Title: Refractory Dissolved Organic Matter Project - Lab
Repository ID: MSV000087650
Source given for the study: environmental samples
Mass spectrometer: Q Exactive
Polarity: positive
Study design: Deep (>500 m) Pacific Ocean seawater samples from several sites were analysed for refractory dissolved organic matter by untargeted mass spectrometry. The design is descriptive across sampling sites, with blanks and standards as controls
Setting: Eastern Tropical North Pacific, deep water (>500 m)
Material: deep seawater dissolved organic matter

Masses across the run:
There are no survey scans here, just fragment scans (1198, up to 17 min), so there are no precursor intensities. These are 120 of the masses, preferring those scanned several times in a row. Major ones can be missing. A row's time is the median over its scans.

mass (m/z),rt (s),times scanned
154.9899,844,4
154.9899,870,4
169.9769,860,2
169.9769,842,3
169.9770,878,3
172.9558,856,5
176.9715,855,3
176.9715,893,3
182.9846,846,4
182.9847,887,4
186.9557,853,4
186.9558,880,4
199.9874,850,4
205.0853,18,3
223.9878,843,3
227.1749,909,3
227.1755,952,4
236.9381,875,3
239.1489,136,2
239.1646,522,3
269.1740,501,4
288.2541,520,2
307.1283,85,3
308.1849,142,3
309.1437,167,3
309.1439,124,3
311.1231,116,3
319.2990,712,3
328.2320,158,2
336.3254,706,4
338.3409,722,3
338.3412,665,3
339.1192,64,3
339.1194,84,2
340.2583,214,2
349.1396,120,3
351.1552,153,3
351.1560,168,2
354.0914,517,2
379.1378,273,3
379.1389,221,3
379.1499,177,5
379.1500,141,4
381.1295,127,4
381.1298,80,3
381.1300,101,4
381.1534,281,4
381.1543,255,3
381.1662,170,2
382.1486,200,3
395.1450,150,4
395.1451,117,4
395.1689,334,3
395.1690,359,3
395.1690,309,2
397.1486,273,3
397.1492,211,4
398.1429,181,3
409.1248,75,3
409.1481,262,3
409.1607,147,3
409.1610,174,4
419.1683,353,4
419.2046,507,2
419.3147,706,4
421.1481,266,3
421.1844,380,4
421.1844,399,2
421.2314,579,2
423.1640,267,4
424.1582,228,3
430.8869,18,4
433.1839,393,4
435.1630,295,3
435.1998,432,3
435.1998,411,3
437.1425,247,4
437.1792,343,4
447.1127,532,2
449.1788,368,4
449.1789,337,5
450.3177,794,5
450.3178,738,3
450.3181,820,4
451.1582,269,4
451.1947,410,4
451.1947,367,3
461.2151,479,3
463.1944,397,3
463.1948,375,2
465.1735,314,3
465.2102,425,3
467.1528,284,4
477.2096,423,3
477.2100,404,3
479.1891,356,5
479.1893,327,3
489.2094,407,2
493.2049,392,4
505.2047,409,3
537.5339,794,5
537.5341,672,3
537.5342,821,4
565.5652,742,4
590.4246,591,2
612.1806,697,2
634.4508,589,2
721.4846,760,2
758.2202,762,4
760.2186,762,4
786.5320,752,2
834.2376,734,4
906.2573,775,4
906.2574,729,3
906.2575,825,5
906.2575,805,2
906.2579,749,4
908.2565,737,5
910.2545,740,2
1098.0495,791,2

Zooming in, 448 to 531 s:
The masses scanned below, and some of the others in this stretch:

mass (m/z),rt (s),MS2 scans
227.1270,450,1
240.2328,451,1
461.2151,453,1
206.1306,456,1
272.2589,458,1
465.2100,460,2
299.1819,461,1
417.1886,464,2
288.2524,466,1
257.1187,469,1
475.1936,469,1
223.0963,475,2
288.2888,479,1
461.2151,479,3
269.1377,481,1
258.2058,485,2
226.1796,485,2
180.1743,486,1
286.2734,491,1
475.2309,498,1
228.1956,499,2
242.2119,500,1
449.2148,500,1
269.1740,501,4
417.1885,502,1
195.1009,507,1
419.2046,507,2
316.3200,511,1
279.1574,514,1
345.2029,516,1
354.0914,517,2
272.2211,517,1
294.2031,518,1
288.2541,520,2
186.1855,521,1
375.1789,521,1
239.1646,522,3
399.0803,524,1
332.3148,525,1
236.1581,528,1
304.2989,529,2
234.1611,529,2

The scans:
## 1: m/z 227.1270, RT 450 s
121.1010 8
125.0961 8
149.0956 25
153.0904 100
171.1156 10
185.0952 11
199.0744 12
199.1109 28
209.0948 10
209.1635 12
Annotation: Tentative composition C12H19O4+.
Peak formulas, by exact mass: 153.0904 C9H13O2+; 149.0956 C10H13O+; 125.0961 C8H13O+; 121.1010 C9H13+

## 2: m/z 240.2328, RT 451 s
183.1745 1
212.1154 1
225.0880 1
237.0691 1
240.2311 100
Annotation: Ion formula C15H30NO+; adduct and structure open. May be an in-source fragment.

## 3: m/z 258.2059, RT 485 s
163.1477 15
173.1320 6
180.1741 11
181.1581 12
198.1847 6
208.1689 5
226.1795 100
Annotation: C14H28NO3+; most likely C14H27NO3 as [M+H]+. No structure assigned. Class: Fatty Acyls.
Possible structures for C14H27NO3 [M+H]+ (probability): COC(=O)CCCCCCCCCCCC(N)=O (in silico) (0.09); 14-amino-14-oxotetradecanoic acid, NC(=O)CCCCCCCCCCCCC(=O)O (in silico) (0.03); none of these (0.88)
Peak formulas, by exact mass: 226.1795 C13H24NO2+; 208.1689 C13H22NO+; 198.1847 C12H24NO+; 181.1581 C12H21O+; 180.1741 C12H22N+; 173.1320 C13H17+; 163.1477 C12H19+

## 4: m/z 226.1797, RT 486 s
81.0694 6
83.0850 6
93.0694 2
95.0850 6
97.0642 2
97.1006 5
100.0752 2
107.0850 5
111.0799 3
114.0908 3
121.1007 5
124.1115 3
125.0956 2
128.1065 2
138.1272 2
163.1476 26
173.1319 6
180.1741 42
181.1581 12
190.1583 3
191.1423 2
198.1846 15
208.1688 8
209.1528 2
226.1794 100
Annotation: Ion formula C13H24NO2+; adduct and structure open.
Peak formulas, by exact mass: 226.1794 C13H24NO2+ (precursor); 209.1528 C13H21O2+; 208.1688 C13H22NO+; 198.1846 C12H24NO+; 191.1423 C13H19O+; 190.1583 C13H20N+; 181.1581 C12H21O+; 180.1741 C12H22N+; 173.1319 C13H17+; 163.1476 C12H19+; 138.1272 C9H16N+; 128.1065 C7H14NO+; 125.0956 C8H13O+; 124.1115 C8H14N+; 121.1007 C9H13+; 114.0908 C6H12NO+; 111.0799 C7H11O+; 107.0850 C8H11+; 100.0752 C5H10NO+; 97.1006 C7H13+; 97.0642 C6H9O+; 95.0850 C7H11+; 93.0694 C7H9+; 83.0850 C6H11+; 81.0694 C6H9+

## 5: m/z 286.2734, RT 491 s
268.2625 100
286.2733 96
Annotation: Tentatively the lipid SPB 17:1;O2 (C17H35NO2, [M+H]+).
Peak formulas, by exact mass: 286.2733 C17H36NO2+ (precursor); 268.2625 C17H34NO+

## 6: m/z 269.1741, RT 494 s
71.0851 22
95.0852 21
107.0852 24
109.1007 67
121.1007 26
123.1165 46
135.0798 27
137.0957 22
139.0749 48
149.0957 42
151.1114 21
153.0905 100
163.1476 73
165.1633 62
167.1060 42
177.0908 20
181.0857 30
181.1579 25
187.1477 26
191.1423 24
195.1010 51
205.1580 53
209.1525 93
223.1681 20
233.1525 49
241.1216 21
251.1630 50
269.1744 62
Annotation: Ion formula C15H25O4+; adduct and structure open.
Peak formulas, by exact mass: 269.1744 C15H25O4+ (precursor); 251.1630 C15H23O3+; 233.1525 C15H21O2+; 223.1681 C14H23O2+; 209.1525 C13H21O2+; 205.1580 C14H21O+; 195.1010 C11H15O3+; 191.1423 C13H19O+; 187.1477 C14H19+; 181.1579 C12H21O+; 181.0857 C10H13O3+; 167.1060 C10H15O2+; 165.1633 C12H21+; 163.1476 C12H19+; 153.0905 C9H13O2+; 151.1114 C10H15O+; 149.0957 C10H13O+; 139.0749 C8H11O2+; 137.0957 C9H13O+; 135.0798 C9H11O+; 123.1165 C9H15+; 121.1007 C9H13+; 109.1007 C8H13+; 107.0852 C8H11+; 95.0852 C7H11+; 71.0851 C5H11+

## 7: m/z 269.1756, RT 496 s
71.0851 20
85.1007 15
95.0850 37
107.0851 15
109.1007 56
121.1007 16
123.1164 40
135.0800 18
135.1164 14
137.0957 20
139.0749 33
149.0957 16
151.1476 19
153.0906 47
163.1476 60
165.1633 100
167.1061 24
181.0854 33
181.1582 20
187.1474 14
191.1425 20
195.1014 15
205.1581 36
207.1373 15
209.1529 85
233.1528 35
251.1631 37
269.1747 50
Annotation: Ion formula C15H25O4+; adduct and structure open.
Peak formulas, by exact mass: 269.1747 C15H25O4+ (precursor); 251.1631 C15H23O3+; 233.1528 C15H21O2+; 209.1529 C13H21O2+; 207.1373 C13H19O2+; 205.1581 C14H21O+; 195.1014 C11H15O3+; 191.1425 C13H19O+; 187.1474 C14H19+; 181.1582 C12H21O+; 181.0854 C10H13O3+; 167.1061 C10H15O2+; 165.1633 C12H21+; 163.1476 C12H19+; 153.0906 C9H13O2+; 151.1476 C11H19+; 149.0957 C10H13O+; 139.0749 C8H11O2+; 137.0957 C9H13O+; 135.1164 C10H15+; 135.0800 C9H11O+; 123.1164 C9H15+; 121.1007 C9H13+; 109.1007 C8H13+; 107.0851 C8H11+; 95.0850 C7H11+; 85.1007 C6H13+; 71.0851 C5H11+

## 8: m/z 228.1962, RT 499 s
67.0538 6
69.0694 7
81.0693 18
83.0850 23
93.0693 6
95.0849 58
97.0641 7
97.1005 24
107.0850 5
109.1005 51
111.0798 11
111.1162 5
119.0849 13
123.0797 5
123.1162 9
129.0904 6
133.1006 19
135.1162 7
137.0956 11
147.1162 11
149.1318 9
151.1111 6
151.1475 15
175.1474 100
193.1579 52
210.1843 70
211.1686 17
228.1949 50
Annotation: Ion formula C13H26NO2+; adduct and structure open. Class: Fatty Acyls.
Peak formulas, by exact mass: 228.1949 C13H26NO2+ (precursor); 211.1686 C13H23O2+; 210.1843 C13H24NO+; 193.1579 C13H21O+; 175.1474 C13H19+; 151.1475 C11H19+; 151.1111 C10H15O+; 149.1318 C11H17+; 147.1162 C11H15+; 135.1162 C10H15+; 133.1006 C10H13+; 129.0904 C7H13O2+; 123.1162 C9H15+; 123.0797 C8H11O+; 119.0849 C9H11+; 111.1162 C8H15+; 111.0798 C7H11O+; 109.1005 C8H13+; 107.0850 C8H11+; 97.1005 C7H13+; 97.0641 C6H9O+; 95.0849 C7H11+; 93.0693 C7H9+; 83.0850 C6H11+; 81.0693 C6H9+; 69.0694 C5H9+; 67.0538 C5H7+

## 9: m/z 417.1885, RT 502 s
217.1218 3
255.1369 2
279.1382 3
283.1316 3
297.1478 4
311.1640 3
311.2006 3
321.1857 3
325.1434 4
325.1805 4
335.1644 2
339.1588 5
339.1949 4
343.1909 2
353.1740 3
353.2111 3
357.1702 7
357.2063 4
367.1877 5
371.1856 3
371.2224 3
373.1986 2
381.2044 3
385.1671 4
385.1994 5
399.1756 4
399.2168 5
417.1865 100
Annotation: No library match. No formula scored well. Precursor loses CO2 to 373.1986.

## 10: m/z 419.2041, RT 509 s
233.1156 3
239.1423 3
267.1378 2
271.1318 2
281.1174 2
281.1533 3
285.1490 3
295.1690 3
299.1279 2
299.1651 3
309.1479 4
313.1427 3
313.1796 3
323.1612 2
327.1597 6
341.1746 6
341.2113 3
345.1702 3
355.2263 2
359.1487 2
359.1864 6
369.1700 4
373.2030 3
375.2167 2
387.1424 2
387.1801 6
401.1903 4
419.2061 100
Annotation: Tentative composition C23H31O7+. This scan alone may not settle the call.
Possible structures for C23H30O7 [M+H]+ (probability): CCOC1CC(C(=O)OC)C2(C)CCC3C(=O)OC(c4ccoc4)CC3(C)C2C1=O (0.12); none of these (0.88)
Peak formulas, by exact mass: 419.2061 C23H31O7+ (precursor); 387.1801 C22H27O6+; 359.1487 C20H23O6+; 341.1746 C21H25O4+; 313.1796 C20H25O3+; 313.1427 C19H21O4+; 309.1479 C20H21O3+; 295.1690 C20H23O2+; 281.1533 C19H21O2+; 271.1318 C17H19O3+; 267.1378 C18H19O2+; 239.1423 C17H19O+; 233.1156 C14H17O3+

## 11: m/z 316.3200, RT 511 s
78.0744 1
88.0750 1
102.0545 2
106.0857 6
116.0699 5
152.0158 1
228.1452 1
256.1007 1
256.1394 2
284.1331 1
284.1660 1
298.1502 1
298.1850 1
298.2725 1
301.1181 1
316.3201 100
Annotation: Tentative composition C19H42NO2+.

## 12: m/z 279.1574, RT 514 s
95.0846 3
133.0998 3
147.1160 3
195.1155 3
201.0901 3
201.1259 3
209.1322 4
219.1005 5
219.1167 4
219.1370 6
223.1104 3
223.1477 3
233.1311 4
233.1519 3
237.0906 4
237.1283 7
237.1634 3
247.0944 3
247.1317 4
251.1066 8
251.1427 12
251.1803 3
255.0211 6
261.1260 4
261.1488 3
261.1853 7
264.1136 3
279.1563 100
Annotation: Ion formula C16H23O4+; adduct and structure open. This scan alone may not settle the call.

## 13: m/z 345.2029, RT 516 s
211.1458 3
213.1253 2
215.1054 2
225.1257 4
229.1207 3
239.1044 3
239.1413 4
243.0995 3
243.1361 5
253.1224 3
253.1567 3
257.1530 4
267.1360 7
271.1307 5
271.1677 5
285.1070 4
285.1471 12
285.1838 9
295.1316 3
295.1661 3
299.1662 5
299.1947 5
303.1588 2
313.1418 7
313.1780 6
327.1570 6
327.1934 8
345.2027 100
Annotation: Tentative composition C21H29O4+.
Peak formulas, by exact mass: 345.2027 C21H29O4+ (precursor); 327.1934 C21H27O3+; 313.1780 C20H25O3+; 303.1588 C18H23O4+; 285.1838 C19H25O2+; 285.1471 C18H21O3+; 271.1677 C18H23O2+; 271.1307 C17H19O3+; 267.1360 C18H19O2+; 257.1530 C17H21O2+; 253.1567 C18H21O+; 243.1361 C16H19O2+; 239.1413 C17H19O+; 229.1207 C15H17O2+; 225.1257 C16H17O+; 215.1054 C14H15O2+

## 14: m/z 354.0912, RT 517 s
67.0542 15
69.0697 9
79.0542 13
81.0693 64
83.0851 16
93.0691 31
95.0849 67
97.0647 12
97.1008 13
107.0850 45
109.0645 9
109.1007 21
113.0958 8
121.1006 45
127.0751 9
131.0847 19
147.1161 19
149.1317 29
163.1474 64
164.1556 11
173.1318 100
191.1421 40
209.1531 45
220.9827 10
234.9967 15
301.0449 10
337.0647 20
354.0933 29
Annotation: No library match. Candidate ion formulas, none certain: C17H21ClNO3S+ 0.37. Precursor loses NH3 to 337.0647. Low-mass fragments fit 149.1317 C11H17+, 147.1161 C11H15+, 131.0847 C10H11+, 127.0751 C7H11O2+, 121.1006 C9H13+, 113.0958 C7H13O+, 109.1007 C8H13+, 109.0645 C7H9O+, 107.0850 C8H11+, 97.1008 C7H13+, 97.0647 C6H9O+, 95.0849 C7H11+, 93.0691 C7H9+, 83.0851 C6H11+, 81.0693 C6H9+, 79.0542 C6H7+, 69.0697 C5H9+, 67.0542 C5H7+.

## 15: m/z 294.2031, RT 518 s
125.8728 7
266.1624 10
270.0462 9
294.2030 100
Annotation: Ion formula C15H29NNaO3+; adduct and structure open. This ion alone may not settle the call.

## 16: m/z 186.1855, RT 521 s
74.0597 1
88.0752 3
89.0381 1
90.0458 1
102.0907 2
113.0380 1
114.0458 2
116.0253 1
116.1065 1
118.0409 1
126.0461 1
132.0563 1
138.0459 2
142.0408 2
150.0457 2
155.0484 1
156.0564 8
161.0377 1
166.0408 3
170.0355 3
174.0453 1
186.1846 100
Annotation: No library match. No formula scored well. Low-mass fragments fit 116.1065 C6H14NO+, 102.0907 C5H12NO+, 88.0752 C4H10NO+, 74.0597 C3H8NO+.

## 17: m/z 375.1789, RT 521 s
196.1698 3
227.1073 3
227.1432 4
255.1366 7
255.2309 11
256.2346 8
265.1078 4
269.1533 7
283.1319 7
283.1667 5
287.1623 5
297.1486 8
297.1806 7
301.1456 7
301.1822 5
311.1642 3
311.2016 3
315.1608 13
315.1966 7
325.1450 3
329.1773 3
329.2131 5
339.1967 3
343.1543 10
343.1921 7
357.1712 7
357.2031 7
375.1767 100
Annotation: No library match. No formula scored well.

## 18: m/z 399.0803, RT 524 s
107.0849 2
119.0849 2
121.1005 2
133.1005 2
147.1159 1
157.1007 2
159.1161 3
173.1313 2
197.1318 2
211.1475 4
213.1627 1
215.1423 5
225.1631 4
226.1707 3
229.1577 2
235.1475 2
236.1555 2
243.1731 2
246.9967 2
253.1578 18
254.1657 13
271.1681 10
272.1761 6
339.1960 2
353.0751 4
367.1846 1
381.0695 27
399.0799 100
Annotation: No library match. Candidate ion formulas, none certain: C18H24BrO5+ 0.17. Precursor loses H2O to 381.0695, CH2O2 to 353.0751. Low-mass fragments fit 173.1313 C13H17+, 159.1161 C12H15+, 157.1007 C12H13+, 133.1005 C10H13+, 121.1005 C9H13+, 119.0849 C9H11+, 107.0849 C8H11+.

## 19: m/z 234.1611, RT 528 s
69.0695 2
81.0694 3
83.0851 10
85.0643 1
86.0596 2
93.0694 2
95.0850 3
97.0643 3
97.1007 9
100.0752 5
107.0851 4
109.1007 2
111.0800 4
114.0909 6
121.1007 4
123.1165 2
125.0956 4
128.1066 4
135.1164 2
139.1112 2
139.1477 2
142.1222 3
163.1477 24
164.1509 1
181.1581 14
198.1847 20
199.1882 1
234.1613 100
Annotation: Tentative composition C12H25ClNO+. This scan alone may not settle the call.
Peak formulas, by exact mass: 234.1613 C12H25ClNO+ (precursor); 198.1847 C12H24NO+; 142.1222 C8H16NO+; 139.1477 C10H19+; 128.1066 C7H14NO+; 125.0956 C8H13O+; 123.1165 C9H15+; 121.1007 C9H13+; 114.0909 C6H12NO+; 111.0800 C7H11O+; 109.1007 C8H13+; 107.0851 C8H11+; 100.0752 C5H10NO+; 97.1007 C7H13+; 97.0643 C6H9O+; 95.0850 C7H11+; 93.0694 C7H9+; 86.0596 C4H8NO+; 85.0643 C5H9O+; 83.0851 C6H11+; 81.0694 C6H9+; 69.0695 C5H9+

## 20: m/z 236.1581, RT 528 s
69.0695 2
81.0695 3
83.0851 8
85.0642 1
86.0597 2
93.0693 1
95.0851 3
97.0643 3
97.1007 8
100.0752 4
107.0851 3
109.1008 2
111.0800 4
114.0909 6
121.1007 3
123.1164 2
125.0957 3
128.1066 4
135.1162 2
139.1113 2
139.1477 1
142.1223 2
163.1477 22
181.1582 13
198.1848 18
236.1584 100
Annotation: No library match. No formula scored well. Low-mass fragments fit 163.1477 C12H19+, 128.1066 C7H14NO+, 114.0909 C6H12NO+, 100.0752 C5H10NO+.

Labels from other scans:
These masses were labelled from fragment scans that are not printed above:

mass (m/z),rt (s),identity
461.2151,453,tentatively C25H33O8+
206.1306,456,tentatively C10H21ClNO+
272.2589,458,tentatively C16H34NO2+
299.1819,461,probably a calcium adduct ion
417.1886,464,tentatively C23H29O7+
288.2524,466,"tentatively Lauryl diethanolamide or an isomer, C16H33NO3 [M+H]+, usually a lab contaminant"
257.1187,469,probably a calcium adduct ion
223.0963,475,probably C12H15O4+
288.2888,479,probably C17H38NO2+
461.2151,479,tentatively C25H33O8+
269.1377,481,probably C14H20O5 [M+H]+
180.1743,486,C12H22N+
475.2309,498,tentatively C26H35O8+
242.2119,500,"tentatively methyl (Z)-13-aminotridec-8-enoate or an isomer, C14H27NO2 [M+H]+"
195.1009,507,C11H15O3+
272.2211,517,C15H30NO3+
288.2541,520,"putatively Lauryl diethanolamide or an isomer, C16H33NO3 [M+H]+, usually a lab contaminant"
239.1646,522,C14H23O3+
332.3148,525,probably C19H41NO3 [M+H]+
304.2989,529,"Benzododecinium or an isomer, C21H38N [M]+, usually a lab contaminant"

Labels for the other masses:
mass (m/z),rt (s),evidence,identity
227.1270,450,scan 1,tentatively C12H19O4+
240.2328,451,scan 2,probably C15H30NO+
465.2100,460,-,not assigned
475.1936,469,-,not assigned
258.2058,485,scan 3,probably C14H27NO3 [M+H]+
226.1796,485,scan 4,C13H24NO2+
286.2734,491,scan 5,"tentatively SPB 17:1;O2, C17H35NO2 [M+H]+"
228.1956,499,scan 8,C13H26NO2+
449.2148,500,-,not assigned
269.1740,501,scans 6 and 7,C15H25O4+
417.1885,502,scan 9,not assigned
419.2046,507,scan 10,tentatively C23H31O7+
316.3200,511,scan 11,tentatively C19H42NO2+
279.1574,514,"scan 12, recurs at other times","probably C16H23O4+ (perhaps background, or a peak's tail)"
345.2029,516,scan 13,tentatively C21H29O4+
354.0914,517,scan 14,not assigned
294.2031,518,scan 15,probably C15H29NNaO3+
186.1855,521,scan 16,not assigned
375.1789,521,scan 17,not assigned
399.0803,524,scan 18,not assigned
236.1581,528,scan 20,not assigned
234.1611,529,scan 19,tentatively C12H25ClNO+